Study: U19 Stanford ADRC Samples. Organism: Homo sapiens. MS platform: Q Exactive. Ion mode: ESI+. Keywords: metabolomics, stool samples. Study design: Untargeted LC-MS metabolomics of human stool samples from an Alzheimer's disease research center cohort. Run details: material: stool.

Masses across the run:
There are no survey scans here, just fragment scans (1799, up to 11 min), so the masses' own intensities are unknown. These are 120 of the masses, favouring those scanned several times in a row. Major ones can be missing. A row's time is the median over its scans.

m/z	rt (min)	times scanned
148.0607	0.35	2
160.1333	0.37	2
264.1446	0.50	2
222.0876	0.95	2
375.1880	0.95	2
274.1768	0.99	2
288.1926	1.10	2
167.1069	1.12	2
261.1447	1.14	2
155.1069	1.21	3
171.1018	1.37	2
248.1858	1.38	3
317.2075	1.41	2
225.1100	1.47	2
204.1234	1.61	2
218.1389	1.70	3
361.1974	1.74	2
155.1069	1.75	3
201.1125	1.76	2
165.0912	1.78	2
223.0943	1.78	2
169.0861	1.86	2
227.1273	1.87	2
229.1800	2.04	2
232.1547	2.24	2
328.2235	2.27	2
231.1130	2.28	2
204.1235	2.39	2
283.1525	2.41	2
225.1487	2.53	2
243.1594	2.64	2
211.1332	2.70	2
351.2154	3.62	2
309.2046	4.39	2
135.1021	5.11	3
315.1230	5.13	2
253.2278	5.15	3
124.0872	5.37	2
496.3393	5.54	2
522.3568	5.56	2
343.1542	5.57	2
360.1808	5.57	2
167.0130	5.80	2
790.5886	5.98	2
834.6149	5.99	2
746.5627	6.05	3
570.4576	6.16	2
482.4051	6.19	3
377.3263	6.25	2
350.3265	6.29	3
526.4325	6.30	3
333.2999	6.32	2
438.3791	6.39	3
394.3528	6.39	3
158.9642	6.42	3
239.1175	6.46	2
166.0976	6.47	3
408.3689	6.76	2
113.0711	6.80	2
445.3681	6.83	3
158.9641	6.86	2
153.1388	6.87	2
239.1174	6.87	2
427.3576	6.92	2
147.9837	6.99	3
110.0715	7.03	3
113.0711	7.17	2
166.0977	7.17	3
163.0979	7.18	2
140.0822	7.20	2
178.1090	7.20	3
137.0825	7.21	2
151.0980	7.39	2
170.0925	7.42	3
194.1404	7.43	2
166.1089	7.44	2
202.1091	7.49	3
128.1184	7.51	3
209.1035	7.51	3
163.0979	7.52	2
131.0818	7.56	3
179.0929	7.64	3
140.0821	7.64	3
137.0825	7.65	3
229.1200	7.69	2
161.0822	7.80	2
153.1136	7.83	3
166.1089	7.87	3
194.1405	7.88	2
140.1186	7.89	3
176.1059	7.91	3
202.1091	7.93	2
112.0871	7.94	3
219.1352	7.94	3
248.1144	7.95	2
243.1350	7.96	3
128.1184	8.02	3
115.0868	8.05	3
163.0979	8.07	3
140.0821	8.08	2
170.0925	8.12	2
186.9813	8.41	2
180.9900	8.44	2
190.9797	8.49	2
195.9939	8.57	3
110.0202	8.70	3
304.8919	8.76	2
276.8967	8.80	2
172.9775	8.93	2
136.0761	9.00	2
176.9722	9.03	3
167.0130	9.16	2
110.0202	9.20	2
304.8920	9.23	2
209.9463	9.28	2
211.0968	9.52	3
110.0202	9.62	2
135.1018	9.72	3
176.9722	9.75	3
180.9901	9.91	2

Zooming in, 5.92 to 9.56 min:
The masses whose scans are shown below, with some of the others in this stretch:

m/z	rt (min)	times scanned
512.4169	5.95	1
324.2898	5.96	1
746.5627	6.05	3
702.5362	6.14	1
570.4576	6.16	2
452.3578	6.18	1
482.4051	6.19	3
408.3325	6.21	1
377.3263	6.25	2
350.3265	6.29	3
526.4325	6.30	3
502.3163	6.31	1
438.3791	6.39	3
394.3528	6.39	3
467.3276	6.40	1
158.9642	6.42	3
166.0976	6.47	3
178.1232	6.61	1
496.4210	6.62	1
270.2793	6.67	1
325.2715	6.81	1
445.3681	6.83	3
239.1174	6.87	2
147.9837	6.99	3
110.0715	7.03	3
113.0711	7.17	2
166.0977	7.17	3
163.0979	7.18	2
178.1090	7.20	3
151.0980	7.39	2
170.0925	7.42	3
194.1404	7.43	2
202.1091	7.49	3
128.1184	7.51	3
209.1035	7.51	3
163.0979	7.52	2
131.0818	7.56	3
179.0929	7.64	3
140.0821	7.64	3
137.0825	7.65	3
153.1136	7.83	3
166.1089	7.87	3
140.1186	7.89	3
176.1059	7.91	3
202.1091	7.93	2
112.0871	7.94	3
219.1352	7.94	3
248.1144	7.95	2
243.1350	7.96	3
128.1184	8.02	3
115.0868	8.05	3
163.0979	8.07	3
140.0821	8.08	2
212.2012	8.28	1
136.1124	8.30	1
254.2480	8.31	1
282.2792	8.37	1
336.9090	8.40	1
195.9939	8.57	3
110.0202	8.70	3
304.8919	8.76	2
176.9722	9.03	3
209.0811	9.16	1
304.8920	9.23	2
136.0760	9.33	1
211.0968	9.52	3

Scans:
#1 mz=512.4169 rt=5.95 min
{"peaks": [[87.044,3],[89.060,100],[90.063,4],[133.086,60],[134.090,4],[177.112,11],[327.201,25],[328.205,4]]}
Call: C26H58NO8+; most likely C26H54O8 as [M+NH4]+. No structure assigned. Likely class: Organooxygen compounds.
Fragment ions:
  89.060 = C4H9O2+
  133.086 = C6H13O3+
  177.112 = C8H17O4+
  327.201 = C14H31O8+

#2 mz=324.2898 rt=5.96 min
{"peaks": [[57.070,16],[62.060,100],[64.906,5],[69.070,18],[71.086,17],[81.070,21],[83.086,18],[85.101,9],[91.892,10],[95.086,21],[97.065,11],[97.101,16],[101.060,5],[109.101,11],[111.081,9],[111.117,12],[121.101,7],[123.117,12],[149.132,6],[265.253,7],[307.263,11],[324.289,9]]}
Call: NAE 18:2, C20H37NO2, [M+H]+; N-acylethanolamine by its class-specific fragments.
Fragment ions:
  57.070 = C4H9+
  62.060 = C2H8NO+
  69.070 = C5H9+
  71.086 = C5H11+
  81.070 = C6H9+
  83.086 = C6H11+
  85.101 = C6H13+
  95.086 = C7H11+
  97.065 = C6H9O+
  97.101 = C7H13+
  101.060 = C5H9O2+
  109.101 = C8H13+
  111.081 = C7H11O+
  111.117 = C8H15+
  121.101 = C9H13+
  123.117 = C9H15+
  149.132 = C11H17+
  265.253 = C18H33O+
  307.263 = C20H35O2+
  324.289 = C20H38NO2+ precursor

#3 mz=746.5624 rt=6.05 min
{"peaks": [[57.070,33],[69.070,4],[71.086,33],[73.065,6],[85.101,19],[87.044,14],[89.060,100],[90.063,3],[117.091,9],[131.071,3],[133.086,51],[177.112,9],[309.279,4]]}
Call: C37H80NO13+; most likely C37H76O13 as [M+NH4]+. No structure assigned. Likely class: Organooxygen compounds.
Fragment ions:
  57.070 = C4H9+
  69.070 = C5H9+
  71.086 = C5H11+
  73.065 = C4H9O+
  85.101 = C6H13+
  87.044 = C4H7O2+
  89.060 = C4H9O2+
  117.091 = C6H13O2+
  133.086 = C6H13O3+
  177.112 = C8H17O4+

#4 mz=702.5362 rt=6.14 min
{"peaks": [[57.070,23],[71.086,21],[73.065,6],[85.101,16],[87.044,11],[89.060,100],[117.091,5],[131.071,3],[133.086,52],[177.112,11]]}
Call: C35H76NO12+; most likely C35H72O12 as [M+NH4]+. No structure assigned. Likely class: Organooxygen compounds.
Fragment ions:
  57.070 = C4H9+
  71.086 = C5H11+
  73.065 = C4H9O+
  85.101 = C6H13+
  87.044 = C4H7O2+
  89.060 = C4H9O2+
  117.091 = C6H13O2+
  133.086 = C6H13O3+
  177.112 = C8H17O4+

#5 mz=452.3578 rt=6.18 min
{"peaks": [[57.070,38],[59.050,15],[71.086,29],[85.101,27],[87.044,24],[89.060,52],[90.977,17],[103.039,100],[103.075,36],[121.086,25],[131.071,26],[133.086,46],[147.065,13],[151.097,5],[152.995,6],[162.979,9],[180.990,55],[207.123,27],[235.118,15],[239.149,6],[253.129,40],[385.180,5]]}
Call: C23H50NO7+; most likely C23H46O7 as [M+NH4]+. No structure assigned.
Fragment ions:
  57.070 = C4H9+
  59.050 = C3H7O+
  71.086 = C5H11+
  85.101 = C6H13+
  87.044 = C4H7O2+
  89.060 = C4H9O2+
  103.039 = C4H7O3+
  103.075 = C5H11O2+
  121.086 = C5H13O3+
  131.071 = C6H11O3+
  133.086 = C6H13O3+
  147.065 = C6H11O4+
  151.097 = C6H15O4+
  207.123 = C9H19O5+
  235.118 = C10H19O6+
  239.149 = C10H23O6+
  253.129 = C10H21O7+
Structure candidates for C23H46O7 [M+NH4]+, most likely first:
  0.29 CCCCCCCCCCCCCOC(=O)COCCOCCOCCOCCO
  0.05 CCCCCCCCCCCCCOCCOCCOCCOCCOCC(=O)O
  0.66 none of these

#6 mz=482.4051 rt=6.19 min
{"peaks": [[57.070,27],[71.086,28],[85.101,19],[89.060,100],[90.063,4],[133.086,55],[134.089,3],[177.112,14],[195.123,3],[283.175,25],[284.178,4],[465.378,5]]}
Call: C25H56NO7+; most likely C25H52O7 as [M+NH4]+. No structure assigned. Likely class: Organooxygen compounds.
Fragment ions:
  57.070 = C4H9+
  71.086 = C5H11+
  85.101 = C6H13+
  283.175 = C12H27O7+
  465.378 = C25H53O7+

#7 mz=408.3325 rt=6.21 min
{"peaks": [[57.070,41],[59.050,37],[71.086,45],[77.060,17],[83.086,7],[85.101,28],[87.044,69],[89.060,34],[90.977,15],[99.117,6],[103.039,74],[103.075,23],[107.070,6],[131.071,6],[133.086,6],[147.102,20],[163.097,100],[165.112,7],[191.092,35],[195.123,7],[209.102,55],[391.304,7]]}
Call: C21H46NO6+; most likely C21H42O6 as [M+NH4]+. No structure assigned. Likely class: Carboxylic acids and derivatives.
Fragment ions:
  57.070 = C4H9+
  59.050 = C3H7O+
  71.086 = C5H11+
  77.060 = C3H9O2+
  83.086 = C6H11+
  85.101 = C6H13+
  87.044 = C4H7O2+
  99.117 = C7H15+
  103.039 = C4H7O3+
  103.075 = C5H11O2+
  107.070 = C4H11O3+
  131.071 = C6H11O3+
  147.102 = C7H15O3+
  163.097 = C7H15O4+
  165.112 = C7H17O4+
  191.092 = C8H15O5+
  195.123 = C8H19O5+
  209.102 = C8H17O6+

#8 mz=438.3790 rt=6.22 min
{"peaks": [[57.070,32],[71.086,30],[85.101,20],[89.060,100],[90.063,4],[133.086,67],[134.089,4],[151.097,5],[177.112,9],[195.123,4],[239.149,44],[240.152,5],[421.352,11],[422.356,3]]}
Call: C23H52NO6+; most likely C23H48O6 as [M+NH4]+. No structure assigned.
Fragment ions:
  57.070 = C4H9+
  71.086 = C5H11+
  85.101 = C6H13+
  151.097 = C6H15O4+
  239.149 = C10H23O6+
  421.352 = C23H49O6+

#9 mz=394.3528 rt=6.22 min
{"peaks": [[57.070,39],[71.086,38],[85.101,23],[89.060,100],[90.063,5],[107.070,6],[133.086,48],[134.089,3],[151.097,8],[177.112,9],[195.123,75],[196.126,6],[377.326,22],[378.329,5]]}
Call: C21H48NO5+; most likely C21H44O5 as [M+NH4]+. No structure assigned.
Fragment ions:
  57.070 = C4H9+
  71.086 = C5H11+
  85.101 = C6H13+
  107.070 = C4H11O3+
  151.097 = C6H15O4+
  195.123 = C8H19O5+
  377.326 = C21H45O5+

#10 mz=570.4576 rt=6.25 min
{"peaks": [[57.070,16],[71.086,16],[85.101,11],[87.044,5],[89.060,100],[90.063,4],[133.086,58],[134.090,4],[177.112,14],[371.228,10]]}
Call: C29H64NO9+; most likely C29H60O9 as [M+NH4]+. No structure assigned.
Fragment ions:
  57.070 = C4H9+
  71.086 = C5H11+
  85.101 = C6H13+
  87.044 = C4H7O2+
  89.060 = C4H9O2+
  133.086 = C6H13O3+
  177.112 = C8H17O4+
  371.228 = C16H35O9+
Structure candidates for C29H60O9 [M+NH4]+, most likely first:
  0.26 CCCCCCCCCCCC(C)OCCOCCOCCOCCOCCOCCOCCOCCO
  0.14 CCCCCCCCCCCCCOCCOCCOCCOCCOCCOCCOCCOCCO
  0.04 CCCCCCCCCCC(CC)OCCOCCOCCOCCOCCOCCOCCOCCO (in silico)
  0.03 CCCCCCC(CCCCCC)OCCOCCOCCOCCOCCOCCOCCOCCO (in silico)
  0.53 none of these

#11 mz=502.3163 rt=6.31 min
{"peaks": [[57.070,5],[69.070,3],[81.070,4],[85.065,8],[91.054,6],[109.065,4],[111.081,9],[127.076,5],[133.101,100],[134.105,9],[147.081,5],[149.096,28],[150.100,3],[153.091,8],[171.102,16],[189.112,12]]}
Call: [M+NH4]+ of C29H40O6; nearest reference CCCc1ccc(C2OC(C(O)CO)C3OC(c4ccc(CCC)cc4)OC(CCC)C3O2)cc1, or a close isomer.
Fragment ions:
  85.065 = C5H9O+
  91.054 = C7H7+
  109.065 = C7H9O+
  133.101 = C10H13+
  147.081 = C10H11O+
  149.096 = C10H13O+
  153.091 = C9H13O2+
  171.102 = C9H15O3+
  189.112 = C9H17O4+

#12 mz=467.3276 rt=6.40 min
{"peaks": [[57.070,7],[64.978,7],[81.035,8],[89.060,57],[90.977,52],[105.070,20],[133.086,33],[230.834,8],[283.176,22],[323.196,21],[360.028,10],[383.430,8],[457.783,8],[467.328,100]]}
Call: Ion formula probably C29H43N2O3+.

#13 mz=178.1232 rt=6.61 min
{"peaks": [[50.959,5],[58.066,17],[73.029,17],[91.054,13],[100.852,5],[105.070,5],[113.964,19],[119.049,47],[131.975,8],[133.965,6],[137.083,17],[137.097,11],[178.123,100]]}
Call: Composition C11H16NO+; not identified further.
Fragment ions:
  58.066 = C3H8N+
  91.054 = C7H7+
  105.070 = C8H9+
  119.049 = C8H7O+
  137.083 = C8H11NO+•
  137.097 = C9H13O+
  178.123 = C11H16NO+ precursor
Structure candidates for C11H16NO [M]+, most likely first:
  0.26 trimethyl(phenacyl)azanium, C[N+](C)(C)CC(=O)c1ccccc1
  0.20 (2-formylphenyl)methyl-trimethylazanium, C[N+](C)(C)Cc1ccccc1C=O
  0.13 (3-formylphenyl)methyl-trimethylazanium, C[N+](C)(C)Cc1cccc(C=O)c1
  0.12 [(E)-2-(4-hydroxyphenyl)ethenyl]-trimethylazanium, C[N+](C)(C)C=Cc1ccc(O)cc1
  0.05 (4-formylphenyl)methyl-trimethylazanium, C[N+](C)(C)Cc1ccc(C=O)cc1
  0.24 none of these

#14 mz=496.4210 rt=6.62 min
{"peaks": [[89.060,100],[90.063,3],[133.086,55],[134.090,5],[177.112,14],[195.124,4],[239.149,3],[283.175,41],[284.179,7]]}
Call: C26H58NO7+; most likely C26H54O7 as [M+NH4]+. No structure assigned. Likely class: Organooxygen compounds.
Fragment ions:
  283.175 = C12H27O7+

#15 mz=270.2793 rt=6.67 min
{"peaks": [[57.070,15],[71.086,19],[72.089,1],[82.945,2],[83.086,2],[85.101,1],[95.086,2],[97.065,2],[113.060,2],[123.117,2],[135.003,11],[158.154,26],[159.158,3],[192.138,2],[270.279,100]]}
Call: C17H36NO+; most likely C17H35NO as [M+H]+. No structure assigned.
Fragment ions:
  57.070 = C4H9+
  71.086 = C5H11+
  83.086 = C6H11+
  85.101 = C6H13+
  95.086 = C7H11+
  97.065 = C6H9O+
  123.117 = C9H15+
  158.154 = C9H20NO+
  270.279 = C17H36NO+ precursor
Structure candidates for C17H35NO [M+H]+, most likely first:
  0.24 N,N-bis(2-ethylhexyl)formamide, CCCCC(CC)CN(C=O)CC(CC)CCCC
  0.06 N-octylnonanamide, CCCCCCCCNC(=O)CCCCCCCC
  0.04 N,N-dioctylformamide, CCCCCCCCN(C=O)CCCCCCCC
  0.66 none of these

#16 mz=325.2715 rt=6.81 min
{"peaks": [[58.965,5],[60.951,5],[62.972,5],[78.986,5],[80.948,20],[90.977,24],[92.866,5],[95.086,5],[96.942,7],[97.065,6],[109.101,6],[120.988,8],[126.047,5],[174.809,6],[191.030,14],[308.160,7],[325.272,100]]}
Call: Low-mass fragments fit 109.101 C8H13+, 97.065 C6H9O+, 95.086 C7H11+. No formula scored well. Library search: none.

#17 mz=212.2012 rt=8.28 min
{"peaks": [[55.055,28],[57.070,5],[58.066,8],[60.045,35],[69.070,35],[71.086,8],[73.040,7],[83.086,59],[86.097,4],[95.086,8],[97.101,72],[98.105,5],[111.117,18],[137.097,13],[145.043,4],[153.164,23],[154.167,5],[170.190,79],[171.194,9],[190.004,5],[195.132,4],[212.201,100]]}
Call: Composition C13H26NO+; not identified further.
Fragment ions:
  55.055 = C4H7+
  57.070 = C4H9+
  58.066 = C3H8N+
  60.045 = C2H6NO+
  69.070 = C5H9+
  71.086 = C5H11+
  83.086 = C6H11+
  86.097 = C5H12N+
  95.086 = C7H11+
  97.101 = C7H13+
  111.117 = C8H15+
  153.164 = C11H21+
  170.190 = C11H24N+
  212.201 = C13H26NO+ precursor

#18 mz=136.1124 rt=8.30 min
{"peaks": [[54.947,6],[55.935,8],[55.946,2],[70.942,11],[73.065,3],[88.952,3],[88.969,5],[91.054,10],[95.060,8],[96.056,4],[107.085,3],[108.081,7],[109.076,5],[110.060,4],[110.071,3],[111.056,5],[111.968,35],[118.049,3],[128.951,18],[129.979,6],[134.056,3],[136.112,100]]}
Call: Ion formula probably C9H14N+.

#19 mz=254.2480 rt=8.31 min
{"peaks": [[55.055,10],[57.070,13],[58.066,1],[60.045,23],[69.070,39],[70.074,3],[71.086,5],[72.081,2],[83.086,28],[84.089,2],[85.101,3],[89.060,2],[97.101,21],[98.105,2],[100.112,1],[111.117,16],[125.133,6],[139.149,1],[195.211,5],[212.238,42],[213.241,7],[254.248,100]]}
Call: C16H32NO+; most likely C16H31NO as [M+H]+. No structure assigned.
Fragment ions:
  55.055 = C4H7+
  57.070 = C4H9+
  60.045 = C2H6NO+
  69.070 = C5H9+
  71.086 = C5H11+
  72.081 = C4H10N+
  83.086 = C6H11+
  85.101 = C6H13+
  97.101 = C7H13+
  111.117 = C8H15+
  125.133 = C9H17+
  195.211 = C14H27+
  212.238 = C14H30N+
  254.248 = C16H32NO+ precursor

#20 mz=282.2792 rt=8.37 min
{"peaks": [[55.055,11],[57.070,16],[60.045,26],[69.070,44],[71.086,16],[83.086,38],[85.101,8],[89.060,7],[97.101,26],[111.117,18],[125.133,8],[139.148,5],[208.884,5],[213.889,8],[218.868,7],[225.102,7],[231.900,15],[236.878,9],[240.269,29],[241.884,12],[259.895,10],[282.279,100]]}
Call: Composition C18H36NO+; not identified further.
Fragment ions:
  55.055 = C4H7+
  57.070 = C4H9+
  60.045 = C2H6NO+
  69.070 = C5H9+
  71.086 = C5H11+
  83.086 = C6H11+
  85.101 = C6H13+
  97.101 = C7H13+
  111.117 = C8H15+
  125.133 = C9H17+
  139.148 = C10H19+
  240.269 = C16H34N+
  282.279 = C18H36NO+ precursor
Structure candidates, most likely first:
  0.41 N-[(E)-hexadec-2-enyl]acetamide, CCCCCCCCCCCCCC=CCNC(C)=O as [M+H]+
  0.08 N-[(2S,3R)-3-hydroxyhexadecan-2-yl]acetamide, CCCCCCCCCCCCCC(O)C(C)NC(C)=O as [M+H-H2O]+
  0.51 none of these

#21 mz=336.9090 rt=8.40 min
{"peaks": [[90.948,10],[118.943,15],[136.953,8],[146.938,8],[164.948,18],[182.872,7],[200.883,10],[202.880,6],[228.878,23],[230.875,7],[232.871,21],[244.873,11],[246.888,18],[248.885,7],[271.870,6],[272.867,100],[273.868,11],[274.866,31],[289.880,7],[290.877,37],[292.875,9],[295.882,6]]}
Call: Reads as inorganic or metal-containing ion.

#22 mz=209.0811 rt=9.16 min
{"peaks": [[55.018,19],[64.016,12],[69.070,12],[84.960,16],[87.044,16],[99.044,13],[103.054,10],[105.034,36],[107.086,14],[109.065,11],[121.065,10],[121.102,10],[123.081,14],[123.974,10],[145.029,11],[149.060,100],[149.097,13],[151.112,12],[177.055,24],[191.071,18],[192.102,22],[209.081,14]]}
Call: Composition C11H13O4+; not identified further.
Fragment ions:
  55.018 = C3H3O+
  69.070 = C5H9+
  87.044 = C4H7O2+
  99.044 = C5H7O2+
  103.054 = C8H7+
  105.034 = C7H5O+
  107.086 = C8H11+
  109.065 = C7H9O+
  121.065 = C8H9O+
  121.102 = C9H13+
  123.081 = C8H11O+
  145.029 = C9H5O2+
  149.060 = C9H9O2+
  177.055 = C10H9O3+
  191.071 = C11H11O3+
  209.081 = C11H13O4+ precursor

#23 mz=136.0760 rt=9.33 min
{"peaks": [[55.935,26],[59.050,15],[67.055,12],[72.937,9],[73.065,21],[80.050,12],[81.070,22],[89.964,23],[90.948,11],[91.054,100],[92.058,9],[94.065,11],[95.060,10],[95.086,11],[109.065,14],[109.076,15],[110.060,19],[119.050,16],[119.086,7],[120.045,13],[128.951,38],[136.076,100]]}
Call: Composition C8H10NO+; not identified further.
Fragment ions:
  59.050 = C3H7O+
  67.055 = C5H7+
  80.050 = C5H6N+
  81.070 = C6H9+
  91.054 = C7H7+
  94.065 = C6H8N+
  109.065 = C7H9O+
  110.060 = C6H8NO+
  119.050 = C8H7O+
  120.045 = C7H6NO+
  136.076 = C8H10NO+ precursor

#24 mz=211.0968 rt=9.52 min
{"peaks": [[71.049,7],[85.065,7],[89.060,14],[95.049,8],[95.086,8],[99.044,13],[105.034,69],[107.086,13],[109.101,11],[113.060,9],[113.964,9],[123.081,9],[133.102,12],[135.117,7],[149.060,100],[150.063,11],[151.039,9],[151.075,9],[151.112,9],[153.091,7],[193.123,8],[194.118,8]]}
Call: Composition C11H15O4+; not identified further. Likely class: Benzene and substituted derivatives.
Fragment ions:
  71.049 = C4H7O+
  85.065 = C5H9O+
  89.060 = C4H9O2+
  95.049 = C6H7O+
  95.086 = C7H11+
  99.044 = C5H7O2+
  105.034 = C7H5O+
  107.086 = C8H11+
  109.101 = C8H13+
  113.060 = C6H9O2+
  123.081 = C8H11O+
  133.102 = C10H13+
  149.060 = C9H9O2+
  151.039 = C8H7O3+
  151.075 = C9H11O2+
  153.091 = C9H13O2+

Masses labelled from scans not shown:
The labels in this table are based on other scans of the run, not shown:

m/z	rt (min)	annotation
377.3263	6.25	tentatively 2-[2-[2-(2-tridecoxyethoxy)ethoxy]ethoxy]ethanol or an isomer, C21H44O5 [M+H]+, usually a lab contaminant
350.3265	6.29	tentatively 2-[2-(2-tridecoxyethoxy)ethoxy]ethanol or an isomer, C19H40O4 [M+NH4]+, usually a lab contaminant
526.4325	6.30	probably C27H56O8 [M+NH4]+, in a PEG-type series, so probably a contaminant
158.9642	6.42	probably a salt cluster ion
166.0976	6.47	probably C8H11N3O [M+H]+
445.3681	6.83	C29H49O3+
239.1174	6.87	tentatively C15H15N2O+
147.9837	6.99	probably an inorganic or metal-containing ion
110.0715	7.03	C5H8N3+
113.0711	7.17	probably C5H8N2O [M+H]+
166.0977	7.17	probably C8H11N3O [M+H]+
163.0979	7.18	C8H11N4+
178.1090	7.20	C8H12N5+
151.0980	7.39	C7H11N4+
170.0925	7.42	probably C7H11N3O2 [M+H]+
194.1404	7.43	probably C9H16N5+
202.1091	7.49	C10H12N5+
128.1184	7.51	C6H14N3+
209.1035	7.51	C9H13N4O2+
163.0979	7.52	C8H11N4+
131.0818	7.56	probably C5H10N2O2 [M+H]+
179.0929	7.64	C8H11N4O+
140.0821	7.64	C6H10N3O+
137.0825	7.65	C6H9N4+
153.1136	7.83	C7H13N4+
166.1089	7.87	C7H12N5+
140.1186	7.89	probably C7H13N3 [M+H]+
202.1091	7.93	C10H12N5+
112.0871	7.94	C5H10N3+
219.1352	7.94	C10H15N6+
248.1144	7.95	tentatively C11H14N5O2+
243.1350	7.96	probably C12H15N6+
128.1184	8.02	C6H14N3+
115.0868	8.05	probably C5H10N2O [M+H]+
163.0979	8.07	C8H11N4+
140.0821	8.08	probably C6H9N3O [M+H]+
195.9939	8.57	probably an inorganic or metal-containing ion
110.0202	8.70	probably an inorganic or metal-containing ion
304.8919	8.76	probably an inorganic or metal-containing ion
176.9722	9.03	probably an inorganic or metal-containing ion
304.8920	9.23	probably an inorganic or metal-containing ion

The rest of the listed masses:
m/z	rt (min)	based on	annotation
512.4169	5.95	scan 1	probably C26H54O8 [M+NH4]+, in a PEG-type series, so probably a contaminant
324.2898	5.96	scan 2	NAE 18:2, C20H37NO2 [M+H]+
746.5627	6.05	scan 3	probably C37H76O13 [M+NH4]+
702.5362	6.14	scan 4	probably C35H72O12 [M+NH4]+
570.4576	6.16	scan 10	probably C29H60O9 [M+NH4]+, in a PEG-type series, so probably a contaminant
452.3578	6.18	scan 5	probably C23H46O7 [M+NH4]+
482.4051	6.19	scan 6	probably C25H52O7 [M+NH4]+, in a PEG-type series, so probably a contaminant
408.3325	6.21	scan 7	probably C21H42O6 [M+NH4]+
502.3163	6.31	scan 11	tentatively CCCc1ccc(C2OC(C(O)CO)C3OC(c4ccc(CCC)cc4)OC(CCC)C3O2)cc1 or an isomer, C29H40O6 [M+NH4]+
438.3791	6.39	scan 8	probably C23H48O6 [M+NH4]+, in a PEG-type series, so probably a contaminant
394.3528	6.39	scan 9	probably C21H44O5 [M+NH4]+, in a PEG-type series, so probably a contaminant
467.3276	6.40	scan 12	tentatively C29H43N2O3+
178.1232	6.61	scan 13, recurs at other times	C11H16NO+ (perhaps background, or a peak's tail)
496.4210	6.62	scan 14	probably C26H54O7 [M+NH4]+, in a PEG-type series, so probably a contaminant
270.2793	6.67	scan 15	probably C17H35NO [M+H]+
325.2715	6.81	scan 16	no label
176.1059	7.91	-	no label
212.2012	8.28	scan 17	C13H26NO+
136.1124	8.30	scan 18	tentatively C9H14N+
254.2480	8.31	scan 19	probably C16H31NO [M+H]+
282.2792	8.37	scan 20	C18H36NO+
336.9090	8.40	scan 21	probably an inorganic or metal-containing ion
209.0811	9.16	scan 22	C11H13O4+
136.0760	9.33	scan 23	C8H10NO+
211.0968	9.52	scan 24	C11H15O4+